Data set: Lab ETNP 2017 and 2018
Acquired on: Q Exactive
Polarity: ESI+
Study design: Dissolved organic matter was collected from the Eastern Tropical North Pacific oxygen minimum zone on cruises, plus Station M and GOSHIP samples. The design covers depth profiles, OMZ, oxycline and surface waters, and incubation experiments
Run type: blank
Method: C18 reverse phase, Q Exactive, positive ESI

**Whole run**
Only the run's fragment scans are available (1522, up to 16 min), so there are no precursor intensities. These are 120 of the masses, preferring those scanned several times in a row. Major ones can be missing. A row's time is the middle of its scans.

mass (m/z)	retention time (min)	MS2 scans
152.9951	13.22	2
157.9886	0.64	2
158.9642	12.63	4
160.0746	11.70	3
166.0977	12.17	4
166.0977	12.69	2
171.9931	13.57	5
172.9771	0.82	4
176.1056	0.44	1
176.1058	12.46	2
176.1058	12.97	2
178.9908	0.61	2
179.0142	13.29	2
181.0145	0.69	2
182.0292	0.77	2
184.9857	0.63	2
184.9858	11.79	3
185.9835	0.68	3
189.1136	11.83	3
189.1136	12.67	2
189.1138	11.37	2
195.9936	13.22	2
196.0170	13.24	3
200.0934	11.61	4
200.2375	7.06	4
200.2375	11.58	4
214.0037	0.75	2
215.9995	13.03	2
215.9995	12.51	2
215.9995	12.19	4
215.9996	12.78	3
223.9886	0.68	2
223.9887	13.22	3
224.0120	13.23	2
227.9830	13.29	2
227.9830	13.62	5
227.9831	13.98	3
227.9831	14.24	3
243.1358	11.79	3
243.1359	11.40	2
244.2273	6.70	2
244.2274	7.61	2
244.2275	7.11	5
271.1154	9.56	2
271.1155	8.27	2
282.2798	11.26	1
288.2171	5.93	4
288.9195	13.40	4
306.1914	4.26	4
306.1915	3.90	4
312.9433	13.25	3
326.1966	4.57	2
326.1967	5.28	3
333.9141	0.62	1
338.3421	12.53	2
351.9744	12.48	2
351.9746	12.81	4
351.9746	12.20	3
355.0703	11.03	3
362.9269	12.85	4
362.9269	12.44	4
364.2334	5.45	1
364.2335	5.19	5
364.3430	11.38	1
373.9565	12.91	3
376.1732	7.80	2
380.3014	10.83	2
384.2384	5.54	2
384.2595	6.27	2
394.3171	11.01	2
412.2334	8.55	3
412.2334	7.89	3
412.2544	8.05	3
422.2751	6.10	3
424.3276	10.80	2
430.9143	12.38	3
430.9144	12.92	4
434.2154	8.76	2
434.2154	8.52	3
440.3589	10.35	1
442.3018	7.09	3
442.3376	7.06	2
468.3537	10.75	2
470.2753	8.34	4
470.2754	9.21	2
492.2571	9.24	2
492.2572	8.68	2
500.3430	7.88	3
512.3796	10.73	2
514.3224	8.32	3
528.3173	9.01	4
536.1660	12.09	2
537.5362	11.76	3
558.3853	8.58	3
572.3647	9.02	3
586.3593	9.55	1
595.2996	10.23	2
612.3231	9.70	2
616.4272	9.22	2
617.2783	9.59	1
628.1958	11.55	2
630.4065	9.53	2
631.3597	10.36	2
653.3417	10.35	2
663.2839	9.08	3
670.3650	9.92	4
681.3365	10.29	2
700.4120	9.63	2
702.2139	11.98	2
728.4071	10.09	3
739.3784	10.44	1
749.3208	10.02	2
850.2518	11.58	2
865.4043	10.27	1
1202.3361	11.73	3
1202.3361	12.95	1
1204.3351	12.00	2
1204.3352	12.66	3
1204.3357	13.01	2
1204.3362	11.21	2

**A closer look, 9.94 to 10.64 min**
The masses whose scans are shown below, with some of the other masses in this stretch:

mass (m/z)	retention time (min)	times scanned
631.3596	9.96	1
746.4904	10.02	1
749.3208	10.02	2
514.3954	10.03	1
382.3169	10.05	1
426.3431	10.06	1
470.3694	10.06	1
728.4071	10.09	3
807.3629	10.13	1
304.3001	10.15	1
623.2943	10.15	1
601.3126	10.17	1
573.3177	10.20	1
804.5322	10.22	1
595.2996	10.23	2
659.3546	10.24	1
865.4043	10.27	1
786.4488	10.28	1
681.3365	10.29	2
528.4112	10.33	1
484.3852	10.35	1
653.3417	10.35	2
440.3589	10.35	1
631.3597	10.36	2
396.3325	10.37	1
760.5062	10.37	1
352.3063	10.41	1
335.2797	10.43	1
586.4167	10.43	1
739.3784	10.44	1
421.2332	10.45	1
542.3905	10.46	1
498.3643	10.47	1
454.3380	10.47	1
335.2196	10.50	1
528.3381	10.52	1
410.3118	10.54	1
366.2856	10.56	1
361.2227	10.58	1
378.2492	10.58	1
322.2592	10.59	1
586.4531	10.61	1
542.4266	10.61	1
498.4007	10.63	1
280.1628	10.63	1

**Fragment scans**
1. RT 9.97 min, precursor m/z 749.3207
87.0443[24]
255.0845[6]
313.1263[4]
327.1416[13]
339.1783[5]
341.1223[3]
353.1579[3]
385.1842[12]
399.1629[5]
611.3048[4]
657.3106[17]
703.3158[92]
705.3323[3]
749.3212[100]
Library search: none. Ranked ion formulas (unconfirmed): C32H54NaO18+ 0.17; C38H53O13S+ 0.13. Mass differences fit CH2O2 to 703.3158.

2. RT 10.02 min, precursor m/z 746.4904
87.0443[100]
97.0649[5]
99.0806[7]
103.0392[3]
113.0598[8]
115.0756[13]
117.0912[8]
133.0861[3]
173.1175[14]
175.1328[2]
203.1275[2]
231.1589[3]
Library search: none. Ranked ion formulas (unconfirmed): C35H72NO15+ 0.44.

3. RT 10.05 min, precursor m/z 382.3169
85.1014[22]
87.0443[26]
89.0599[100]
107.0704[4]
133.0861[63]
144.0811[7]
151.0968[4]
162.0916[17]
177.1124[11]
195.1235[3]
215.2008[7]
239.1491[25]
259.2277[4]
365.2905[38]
Likely formula C19H40O6 ([M+NH4]+, ion C19H44NO6+). (p = 0.99). Class: Organooxygen compounds.
Annotated peaks: 85.1014 C6H13+; 87.0443 C4H7O2+; 89.0599 C4H9O2+; 133.0861 C6H13O3+; 177.1124 C8H17O4+; 239.1491 C10H23O6+ (loss of C9H21N); 365.2905 C19H41O6+ (loss of NH3)

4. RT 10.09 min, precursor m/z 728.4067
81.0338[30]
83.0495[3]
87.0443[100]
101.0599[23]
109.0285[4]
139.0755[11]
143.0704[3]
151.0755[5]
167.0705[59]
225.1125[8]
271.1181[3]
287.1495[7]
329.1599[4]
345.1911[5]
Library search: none. Ranked ion formulas (unconfirmed): C33H62NO16+ 0.60. The first would be C33H58O16 as [M+NH4]+. Assuming C33H62NO16+: fragment formulas: 345.1911 C17H29O7+, 287.1495 C14H23O6+, 225.1125 C12H17O4+, 167.0705 C9H11O3+, 151.0755 C9H11O2+, 139.0755 C8H11O2+, 101.0599 C5H9O2+, 87.0443 C4H7O2+, 81.0338 C5H5O+.

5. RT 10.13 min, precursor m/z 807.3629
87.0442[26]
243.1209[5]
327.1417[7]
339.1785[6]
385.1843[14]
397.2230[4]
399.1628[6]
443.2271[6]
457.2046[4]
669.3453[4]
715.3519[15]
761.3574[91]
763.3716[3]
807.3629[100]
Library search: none. Formula: undetermined. Mass differences fit CH2O2 to 761.3574.

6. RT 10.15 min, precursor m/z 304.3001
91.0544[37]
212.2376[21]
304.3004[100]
The ion is C21H38N+. (p = 1.00).
Annotated peaks: 91.0544 C7H7+; 212.2376 C14H30N+ (loss of C7H8); 304.3004 C21H38N+ (precursor)

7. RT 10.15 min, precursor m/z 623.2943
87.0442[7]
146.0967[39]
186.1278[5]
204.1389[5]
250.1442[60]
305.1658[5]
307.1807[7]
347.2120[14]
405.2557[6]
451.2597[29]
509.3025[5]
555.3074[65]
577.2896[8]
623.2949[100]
Tentative composition C32H44N2NaO9+. (p = 0.63).
Annotated peaks: 87.0442 C4H7O2+; 146.0967 C10H12N+; 186.1278 C13H16N+; 204.1389 C13H18NO+; 250.1442 C14H20NO3+; 305.1658 C20H21N2O+; 307.1807 C20H23N2O+; 347.2120 C23H27N2O+; 509.3025 C30H41N2O5+ (loss of C2H3NaO4); 577.2896 C31H42N2NaO7+ (loss of CH2O2); 623.2949 C32H44N2NaO9+ (precursor)

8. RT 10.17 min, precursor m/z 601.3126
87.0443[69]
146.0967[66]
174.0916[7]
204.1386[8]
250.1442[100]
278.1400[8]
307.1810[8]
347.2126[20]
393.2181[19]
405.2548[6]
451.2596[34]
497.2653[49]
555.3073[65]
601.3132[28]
Likely formula C32H44N2O9 ([M+H]+, ion C32H45N2O9+). (p = 0.95).
Annotated peaks: 87.0443 C4H7O2+; 146.0967 C10H12N+; 174.0916 C11H12NO+; 204.1386 C13H18NO+; 250.1442 C14H20NO3+; 278.1400 C15H20NO4+; 307.1810 C20H23N2O+; 347.2126 C23H27N2O+; 393.2181 C24H29N2O3+; 405.2548 C26H33N2O2+ (loss of C6H12O7); 451.2596 C27H35N2O4+ (loss of C5H10O5); 497.2653 C28H37N2O6+ (loss of C4H8O3); 555.3073 C31H43N2O7+ (loss of CH2O2); 601.3132 C32H45N2O9+ (precursor)

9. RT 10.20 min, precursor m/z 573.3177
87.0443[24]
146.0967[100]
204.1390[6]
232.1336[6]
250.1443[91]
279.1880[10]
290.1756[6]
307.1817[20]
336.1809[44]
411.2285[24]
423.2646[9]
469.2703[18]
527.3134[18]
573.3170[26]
Likely formula C31H44N2O8 ([M+H]+, ion C31H45N2O8+). (p = 0.96). Class: Benzene and substituted derivatives.
Annotated peaks: 87.0443 C4H7O2+; 146.0967 C10H12N+; 204.1390 C13H18NO+; 232.1336 C14H18NO2+; 250.1443 C14H20NO3+; 290.1756 C17H24NO3+; 307.1817 C20H23N2O+; 336.1809 C18H26NO5+; 411.2285 C24H31N2O4+ (loss of C7H14O4); 423.2646 C26H35N2O3+ (loss of C5H10O5); 469.2703 C27H37N2O5+ (loss of C4H8O3); 527.3134 C30H43N2O6+ (loss of CH2O2); 573.3170 C31H45N2O8+ (precursor)

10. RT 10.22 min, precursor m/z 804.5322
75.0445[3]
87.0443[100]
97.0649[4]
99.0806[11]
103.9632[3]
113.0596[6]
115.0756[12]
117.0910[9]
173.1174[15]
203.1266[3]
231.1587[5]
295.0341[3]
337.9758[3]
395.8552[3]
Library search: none. Formula: undetermined.

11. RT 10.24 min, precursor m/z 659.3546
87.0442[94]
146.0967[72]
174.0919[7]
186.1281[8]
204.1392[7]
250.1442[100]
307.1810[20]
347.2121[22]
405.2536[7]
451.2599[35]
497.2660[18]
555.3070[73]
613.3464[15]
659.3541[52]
Likely formula C35H50N2O10 ([M+H]+, ion C35H51N2O10+). (p = 0.77).
Annotated peaks: 87.0442 C4H7O2+; 146.0967 C10H12N+; 174.0919 C11H12NO+; 186.1281 C13H16N+; 204.1392 C13H18NO+; 250.1442 C14H20NO3+; 307.1810 C20H23N2O+; 347.2121 C23H27N2O+; 405.2536 C26H33N2O2+; 451.2599 C27H35N2O4+; 497.2660 C28H37N2O6+ (loss of C7H14O4); 555.3070 C31H43N2O7+ (loss of C4H8O3); 613.3464 C34H49N2O8+ (loss of CH2O2); 659.3541 C35H51N2O10+ (precursor)

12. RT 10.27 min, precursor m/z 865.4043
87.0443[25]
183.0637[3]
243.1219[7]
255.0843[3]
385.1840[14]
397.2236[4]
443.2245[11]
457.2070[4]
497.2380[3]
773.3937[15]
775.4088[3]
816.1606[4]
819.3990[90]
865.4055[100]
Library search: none. Formula: undetermined. Mass differences fit CH2O2 to 819.3990.

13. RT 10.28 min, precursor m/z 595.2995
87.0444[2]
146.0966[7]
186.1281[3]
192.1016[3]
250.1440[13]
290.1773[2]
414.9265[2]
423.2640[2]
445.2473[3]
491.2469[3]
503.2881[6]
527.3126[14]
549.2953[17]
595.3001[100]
Comes out with scan 9, and the two masses fit one molecule, C31H44N2O8, as [M+H]+ there and [M+Na]+ here. The ion is then C31H44N2NaO8+.
Annotated peaks: 87.0444 C4H7O2+; 146.0966 C10H12N+; 186.1281 C13H16N+; 192.1016 C11H14NO2+; 250.1440 C14H20NO3+; 491.2469 C24H38NNaO8+•; 503.2881 C29H40N2NaO4+ (loss of C2H4O4); 549.2953 C30H42N2NaO6+ (loss of CH2O2); 595.3001 C31H44N2NaO8+ (precursor)

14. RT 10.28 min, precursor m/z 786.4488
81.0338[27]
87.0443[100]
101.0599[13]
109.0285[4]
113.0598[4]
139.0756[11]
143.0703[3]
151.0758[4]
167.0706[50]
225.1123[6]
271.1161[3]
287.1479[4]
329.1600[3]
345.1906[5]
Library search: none. Formula: undetermined.

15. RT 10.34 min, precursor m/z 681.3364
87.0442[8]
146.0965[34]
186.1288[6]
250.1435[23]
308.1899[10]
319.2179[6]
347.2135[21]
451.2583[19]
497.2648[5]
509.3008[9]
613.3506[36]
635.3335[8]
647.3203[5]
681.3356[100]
Comes out with scan 11, and together they fit one molecule, C35H50N2O10, as [M+H]+ there and [M+Na]+ here. The ion is then C35H50N2NaO10+.
Annotated peaks: 87.0442 C4H7O2+; 146.0965 C10H12N+; 186.1288 C13H16N+; 250.1435 C14H20NO3+; 308.1899 C20H24N2O+•; 319.2179 C22H27N2+; 347.2135 C23H27N2O+; 613.3506 C34H49N2O8+ (loss of CHNaO2); 635.3335 C34H48N2NaO8+ (loss of CH2O2); 681.3356 C35H50N2NaO10+ (precursor)

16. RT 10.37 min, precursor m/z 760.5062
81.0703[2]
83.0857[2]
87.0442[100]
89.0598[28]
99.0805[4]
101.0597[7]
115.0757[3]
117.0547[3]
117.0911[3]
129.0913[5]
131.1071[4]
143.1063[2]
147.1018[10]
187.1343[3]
Tentative composition C36H74NO15+. (p = 0.51).
Annotated peaks: 87.0442 C4H7O2+; 89.0598 C4H9O2+; 99.0805 C6H11O+; 101.0597 C5H9O2+; 129.0913 C7H13O2+; 147.1018 C7H15O3+

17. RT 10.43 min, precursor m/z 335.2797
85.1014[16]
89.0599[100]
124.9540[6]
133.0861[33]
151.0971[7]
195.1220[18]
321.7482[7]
The ion is C18H39O5+. (p = 1.00). Class: Organooxygen compounds.
Annotated peaks: 85.1014 C6H13+; 151.0971 C6H15O4+ (loss of C12H24O); 195.1220 C8H19O5+ (loss of C10H20)

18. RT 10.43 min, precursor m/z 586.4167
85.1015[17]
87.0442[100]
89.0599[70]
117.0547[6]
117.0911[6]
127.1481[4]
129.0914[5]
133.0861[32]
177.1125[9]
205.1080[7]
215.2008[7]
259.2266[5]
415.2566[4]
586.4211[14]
Likely formula C28H56O11 ([M+NH4]+, ion C28H60NO11+). (p = 0.84). Class: Carboxylic acids and derivatives.
Annotated peaks: 85.1015 C6H13+; 87.0442 C4H7O2+; 89.0599 C4H9O2+; 117.0547 C5H9O3+; 117.0911 C6H13O2+; 127.1481 C9H19+; 129.0914 C7H13O2+; 133.0861 C6H13O3+; 177.1125 C8H17O4+; 205.1080 C9H17O5+; 215.2008 C13H27O2+; 259.2266 C15H31O3+; 415.2566 C18H39O10+ (loss of C10H21NO); 586.4211 C28H60NO11+ (precursor)
Candidates for C28H56O11 [M+NH4]+, with the chance of each: 15% CCCCCCCCCOCCOCCOCCOCCOCCOCCOCCOCCOCCC(=O)O (in silico); 6% CCCCCCCCCOCCOCCOCCOCCOCCOCCOCCOCCOCC(=O)OC (in silico); 79% other

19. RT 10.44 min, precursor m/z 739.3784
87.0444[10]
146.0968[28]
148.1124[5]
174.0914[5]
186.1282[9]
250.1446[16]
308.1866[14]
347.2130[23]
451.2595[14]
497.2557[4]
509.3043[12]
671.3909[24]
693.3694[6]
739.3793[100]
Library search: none. Ranked ion formulas (unconfirmed): C33H60N2O14P+ 0.10. Mass differences fit CH2O2 to 693.3694.

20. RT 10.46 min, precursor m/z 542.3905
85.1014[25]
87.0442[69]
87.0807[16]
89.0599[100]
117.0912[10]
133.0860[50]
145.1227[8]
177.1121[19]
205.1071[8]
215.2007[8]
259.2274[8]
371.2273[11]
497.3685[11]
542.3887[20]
Tentative composition C26H56NO10+. The call may need more than this one scan. (p = 0.69).
Annotated peaks: 85.1014 C6H13+; 87.0442 C4H7O2+; 87.0807 C5H11O+; 89.0599 C4H9O2+; 117.0912 C6H13O2+; 133.0860 C6H13O3+; 145.1227 C8H17O2+; 177.1121 C8H17O4+; 205.1071 C9H17O5+; 215.2007 C13H27O2+; 259.2274 C15H31O3+; 371.2273 C16H35O9+ (loss of C10H21NO); 497.3685 C25H53O9+ (loss of CH3NO); 542.3887 C26H56NO10+ (precursor)
Candidates for C26H52O10 [M+NH4]+, with the chance of each: 9% CC(=O)OCC(C)OCC(C)OCC(C)OCC(C)OCC(C)OCC(C)OCC(C)OCC(C)O (in silico); 5% CC(=O)OCCCOCCCOCCCOCCCOCCCOCCCOCCCOCCCO; 86% other

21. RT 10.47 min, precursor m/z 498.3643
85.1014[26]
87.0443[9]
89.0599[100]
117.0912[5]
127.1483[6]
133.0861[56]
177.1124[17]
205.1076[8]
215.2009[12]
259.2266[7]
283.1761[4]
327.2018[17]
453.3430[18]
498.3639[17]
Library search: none. Ranked ion formulas (unconfirmed): C24H52NO9+ 0.44. Mass differences fit CH3NO to 453.3430.

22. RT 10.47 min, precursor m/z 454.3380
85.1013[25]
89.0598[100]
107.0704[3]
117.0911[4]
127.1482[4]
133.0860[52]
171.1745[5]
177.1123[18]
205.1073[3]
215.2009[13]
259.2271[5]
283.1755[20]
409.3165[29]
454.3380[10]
Likely formula C22H44O8 ([M+NH4]+, ion C22H48NO8+). (p = 0.94). Class: Carboxylic acids and derivatives.
Annotated peaks: 85.1013 C6H13+; 89.0598 C4H9O2+; 117.0911 C6H13O2+; 127.1482 C9H19+; 133.0860 C6H13O3+; 171.1745 C11H23O+; 177.1123 C8H17O4+; 215.2009 C13H27O2+; 259.2271 C15H31O3+ (loss of C7H17NO5); 283.1755 C12H27O7+ (loss of C10H21NO); 409.3165 C21H45O7+ (loss of CH3NO); 454.3380 C22H48NO8+ (precursor)
Candidates for C22H44O8 [M+NH4]+, with the chance of each: 14% CCCCCCCCCOCCOCCOCCOCCOCCOCCOC=O (in silico); 86% other

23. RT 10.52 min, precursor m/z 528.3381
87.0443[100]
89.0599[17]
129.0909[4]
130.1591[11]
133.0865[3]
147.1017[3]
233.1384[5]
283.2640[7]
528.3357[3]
Tentative composition C24H50NO11+. (p = 0.73).
Annotated peaks: 87.0443 C4H7O2+; 89.0599 C4H9O2+; 129.0909 C7H13O2+; 130.1591 C8H20N+; 233.1384 C11H21O5+; 283.2640 C18H35O2+; 528.3357 C24H50NO11+ (precursor)
Candidates, with the chance of each: 27% CC(C)(C)OC(=O)CCCOCCOCCOCCOCCOCCOCCOCCOCC(N)O as [M+H]+; 4% C1COCCOCCOCC(C2COCCOCCOCCOCCOC2)COCCOCCO1 as [M+NH4]+; 4% CCCCCC(=O)OCCOCCOCCOCCOCCOCCOCCOCCOC(C)=O as [M+NH4]+; 65% other

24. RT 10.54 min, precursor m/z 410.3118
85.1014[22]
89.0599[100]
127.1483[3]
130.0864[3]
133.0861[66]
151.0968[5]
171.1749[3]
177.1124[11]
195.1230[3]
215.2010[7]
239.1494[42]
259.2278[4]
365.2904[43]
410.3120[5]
Likely formula C20H40O7 ([M+NH4]+, ion C20H44NO7+). (p = 0.91).
Annotated peaks: 85.1014 C6H13+; 89.0599 C4H9O2+; 133.0861 C6H13O3+; 151.0968 C6H15O4+; 177.1124 C8H17O4+; 215.2010 C13H27O2+ (loss of C7H17NO5); 239.1494 C10H23O6+ (loss of C10H21NO); 365.2904 C19H41O6+ (loss of CH3NO); 410.3120 C20H44NO7+ (precursor)
Candidates for C20H40O7 [M+NH4]+, with the chance of each: 14% CCCCCCCCCOCCOCCOCCOCCOCCOC=O (in silico); 86% other

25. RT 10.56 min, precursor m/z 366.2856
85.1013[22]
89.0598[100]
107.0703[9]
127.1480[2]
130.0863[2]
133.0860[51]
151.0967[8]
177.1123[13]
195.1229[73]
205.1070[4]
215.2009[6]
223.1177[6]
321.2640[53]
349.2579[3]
Likely formula C18H36O6 ([M+NH4]+, ion C18H40NO6+). (p = 0.97). Class: Carboxylic acids and derivatives.
Annotated peaks: 85.1013 C6H13+; 89.0598 C4H9O2+; 107.0703 C4H11O3+; 133.0860 C6H13O3+; 151.0967 C6H15O4+; 177.1123 C8H17O4+ (loss of C10H23NO2); 195.1229 C8H19O5+ (loss of C10H21NO); 215.2009 C13H27O2+ (loss of C5H13NO4); 223.1177 C9H19O6+ (loss of C9H21N); 321.2640 C17H37O5+ (loss of CH3NO)

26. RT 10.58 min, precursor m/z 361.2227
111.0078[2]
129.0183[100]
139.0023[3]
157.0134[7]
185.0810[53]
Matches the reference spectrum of Tributyl citrate. Formula C18H32O7, ion [M+H]+, structure CCCCOC(=O)CC(O)(CC(=O)OCCCC)C(=O)OCCCC.
Annotated peaks: 111.0078 C5H3O3+; 129.0183 C5H5O4+; 157.0134 C6H5O5+; 185.0810 C9H13O4+ (loss of C9H20O3)

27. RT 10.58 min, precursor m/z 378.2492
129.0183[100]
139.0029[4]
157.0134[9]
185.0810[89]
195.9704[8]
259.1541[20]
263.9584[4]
Appears at about the same time as scan 26, and together they fit one molecule, C18H32O7, as [M+H]+ there and [M+NH4]+ here. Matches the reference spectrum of Tributyl citrate. Formula C18H32O7, ion [M+NH4]+, structure CCCCOC(=O)CC(O)(CC(=O)OCCCC)C(=O)OCCCC.
Annotated peaks: 129.0183 C5H5O4+; 157.0134 C6H5O5+; 185.0810 C9H13O4+; 259.1541 C13H23O5+ (loss of C5H13NO2)

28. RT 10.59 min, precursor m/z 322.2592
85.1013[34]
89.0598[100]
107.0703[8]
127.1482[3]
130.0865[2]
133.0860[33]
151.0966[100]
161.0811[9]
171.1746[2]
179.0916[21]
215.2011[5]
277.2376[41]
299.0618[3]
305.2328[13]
Likely formula C16H32O5 ([M+NH4]+, ion C16H36NO5+). (p = 0.98). Class: Carboxylic acids and derivatives.
Annotated peaks: 85.1013 C6H13+; 89.0598 C4H9O2+; 107.0703 C4H11O3+; 133.0860 C6H13O3+ (loss of C10H23NO2); 151.0966 C6H15O4+ (loss of C10H21NO); 161.0811 C7H13O4+; 179.0916 C7H15O5+ (loss of C9H21N); 215.2011 C13H27O2+ (loss of C3H9NO3); 277.2376 C15H33O4+ (loss of CH3NO); 305.2328 C16H33O5+ (loss of NH3)
Candidates for C16H32O5 [M+NH4]+, with the chance of each: 16% CCCCCCCCCOCCOCCOCCOC=O (in silico); 84% other

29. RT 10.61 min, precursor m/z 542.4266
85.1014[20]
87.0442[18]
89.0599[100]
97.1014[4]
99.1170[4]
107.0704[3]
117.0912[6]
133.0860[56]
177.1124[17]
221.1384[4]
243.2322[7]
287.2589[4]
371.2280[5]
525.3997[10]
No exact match. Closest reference: Polidocanol, CCCCCCCCCCCCOCCOCCOCCOCCOCCOCCOCCOCCOCCO ([M+NH4]+ 600.4681), shifted by -58.0419 (-C3H6O). (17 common, 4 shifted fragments) That gives C27H56O9 ([M+NH4]+). The scaffold is a hypothesis.
Annotated peaks: 85.1014 C6H13+; 87.0442 C4H7O2+; 89.0599 C4H9O2+; 97.1014 C7H13+; 99.1170 C7H15+; 107.0704 C4H11O3+; 117.0912 C6H13O2+; 133.0860 C6H13O3+; 177.1124 C8H17O4+; 221.1384 C10H21O5+; 243.2322 C15H31O2+; 371.2280 C16H35O9+ (loss of C11H25N); 525.3997 C27H57O9+ (loss of NH3)

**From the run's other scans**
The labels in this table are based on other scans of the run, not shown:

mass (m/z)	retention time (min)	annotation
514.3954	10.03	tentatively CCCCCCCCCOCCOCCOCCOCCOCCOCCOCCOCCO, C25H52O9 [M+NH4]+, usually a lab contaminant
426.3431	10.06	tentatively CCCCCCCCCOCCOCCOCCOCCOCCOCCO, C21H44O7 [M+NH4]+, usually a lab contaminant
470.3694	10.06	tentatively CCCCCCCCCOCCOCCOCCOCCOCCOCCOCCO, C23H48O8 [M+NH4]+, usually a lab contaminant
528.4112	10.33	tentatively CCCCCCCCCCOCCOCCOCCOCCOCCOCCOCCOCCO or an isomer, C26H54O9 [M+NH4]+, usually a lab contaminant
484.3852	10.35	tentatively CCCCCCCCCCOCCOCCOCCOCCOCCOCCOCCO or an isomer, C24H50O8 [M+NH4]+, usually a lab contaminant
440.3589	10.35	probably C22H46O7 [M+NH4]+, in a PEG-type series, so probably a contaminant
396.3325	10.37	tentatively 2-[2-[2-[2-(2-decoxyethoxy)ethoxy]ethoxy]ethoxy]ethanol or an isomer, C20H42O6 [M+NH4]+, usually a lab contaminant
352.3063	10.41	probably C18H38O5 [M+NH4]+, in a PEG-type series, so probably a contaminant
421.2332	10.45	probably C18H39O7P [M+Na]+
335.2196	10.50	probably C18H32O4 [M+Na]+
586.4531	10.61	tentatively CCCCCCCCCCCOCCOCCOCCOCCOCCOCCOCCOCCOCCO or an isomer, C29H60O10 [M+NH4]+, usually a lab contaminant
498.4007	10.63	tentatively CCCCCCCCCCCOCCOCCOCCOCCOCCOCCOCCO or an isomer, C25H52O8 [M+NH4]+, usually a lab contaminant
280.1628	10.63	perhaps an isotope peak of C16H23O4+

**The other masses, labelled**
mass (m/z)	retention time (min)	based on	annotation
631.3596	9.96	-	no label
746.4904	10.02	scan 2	no label
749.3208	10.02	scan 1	no label
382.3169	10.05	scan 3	probably C19H40O6 [M+NH4]+
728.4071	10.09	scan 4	no label
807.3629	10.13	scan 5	no label
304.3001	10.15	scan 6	C21H38N+
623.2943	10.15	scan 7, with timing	probably [M+Na]+ of the molecule that gives 601.3126 (C32H44N2O9)
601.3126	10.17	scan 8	probably C32H44N2O9 [M+H]+
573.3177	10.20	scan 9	probably C31H44N2O8 [M+H]+
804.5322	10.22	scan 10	no label
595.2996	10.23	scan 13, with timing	probably [M+Na]+ of the molecule that gives 573.3177 (C31H44N2O8)
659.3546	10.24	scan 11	probably C35H50N2O10 [M+H]+
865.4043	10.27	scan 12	no label
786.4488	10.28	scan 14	no label
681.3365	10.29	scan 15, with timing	probably [M+Na]+ of the molecule that gives 659.3546 (C35H50N2O10)
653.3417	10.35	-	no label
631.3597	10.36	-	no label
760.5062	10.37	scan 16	tentatively C36H74NO15+
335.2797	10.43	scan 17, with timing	probably [M+H]+ of the molecule that gives 352.3063 (C18H38O5), in a PEG-type series, so probably a contaminant
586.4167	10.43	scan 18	probably C28H56O11 [M+NH4]+, in a PEG-type series, so probably a contaminant
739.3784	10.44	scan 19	no label
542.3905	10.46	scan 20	tentatively C26H56NO10+, in a PEG-type series, so probably a contaminant
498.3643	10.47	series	likely an ethoxylated polymer, one of a series 44.026 Da apart in neutral mass
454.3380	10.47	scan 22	probably C22H44O8 [M+NH4]+, in a PEG-type series, so probably a contaminant
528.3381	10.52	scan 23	tentatively C24H50NO11+
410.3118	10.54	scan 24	probably C20H40O7 [M+NH4]+, in a PEG-type series, so probably a contaminant
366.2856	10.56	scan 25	probably C18H36O6 [M+NH4]+, in a PEG-type series, so probably a contaminant
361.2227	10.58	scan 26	putatively Tributyl citrate, C18H32O7 [M+H]+, usually a lab contaminant
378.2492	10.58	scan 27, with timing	probably [M+NH4]+ of the molecule that gives 361.2227 (putatively Tributyl citrate), usually a lab contaminant
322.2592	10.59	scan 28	probably C16H32O5 [M+NH4]+, in a PEG-type series, so probably a contaminant
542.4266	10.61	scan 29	probably C27H56O9 [M+NH4]+, in a PEG-type series, so probably a contaminant

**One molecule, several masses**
- At 10.17 min, 2 masses probably come from one molecule, C32H44N2O9: 601.3126 [M+H]+ and 623.2943 [M+Na]+.
- At 10.20 min, 2 masses probably come from one molecule, C31H44N2O8: 573.3177 [M+H]+ and 595.2996 [M+Na]+.
- At 10.24 min, 2 masses probably come from one molecule, C35H50N2O10: 659.3546 [M+H]+ and 681.3365 [M+Na]+.
- At 10.41 min, 2 masses probably come from one molecule, C18H38O5, in a PEG-type series, so probably a contaminant: 352.3063 [M+NH4]+ and 335.2797 [M+H]+.
- At 10.58 min, 2 masses probably come from one molecule, putatively Tributyl citrate (C18H32O7), usually a lab contaminant: 361.2227 [M+H]+ and 378.2492 [M+NH4]+.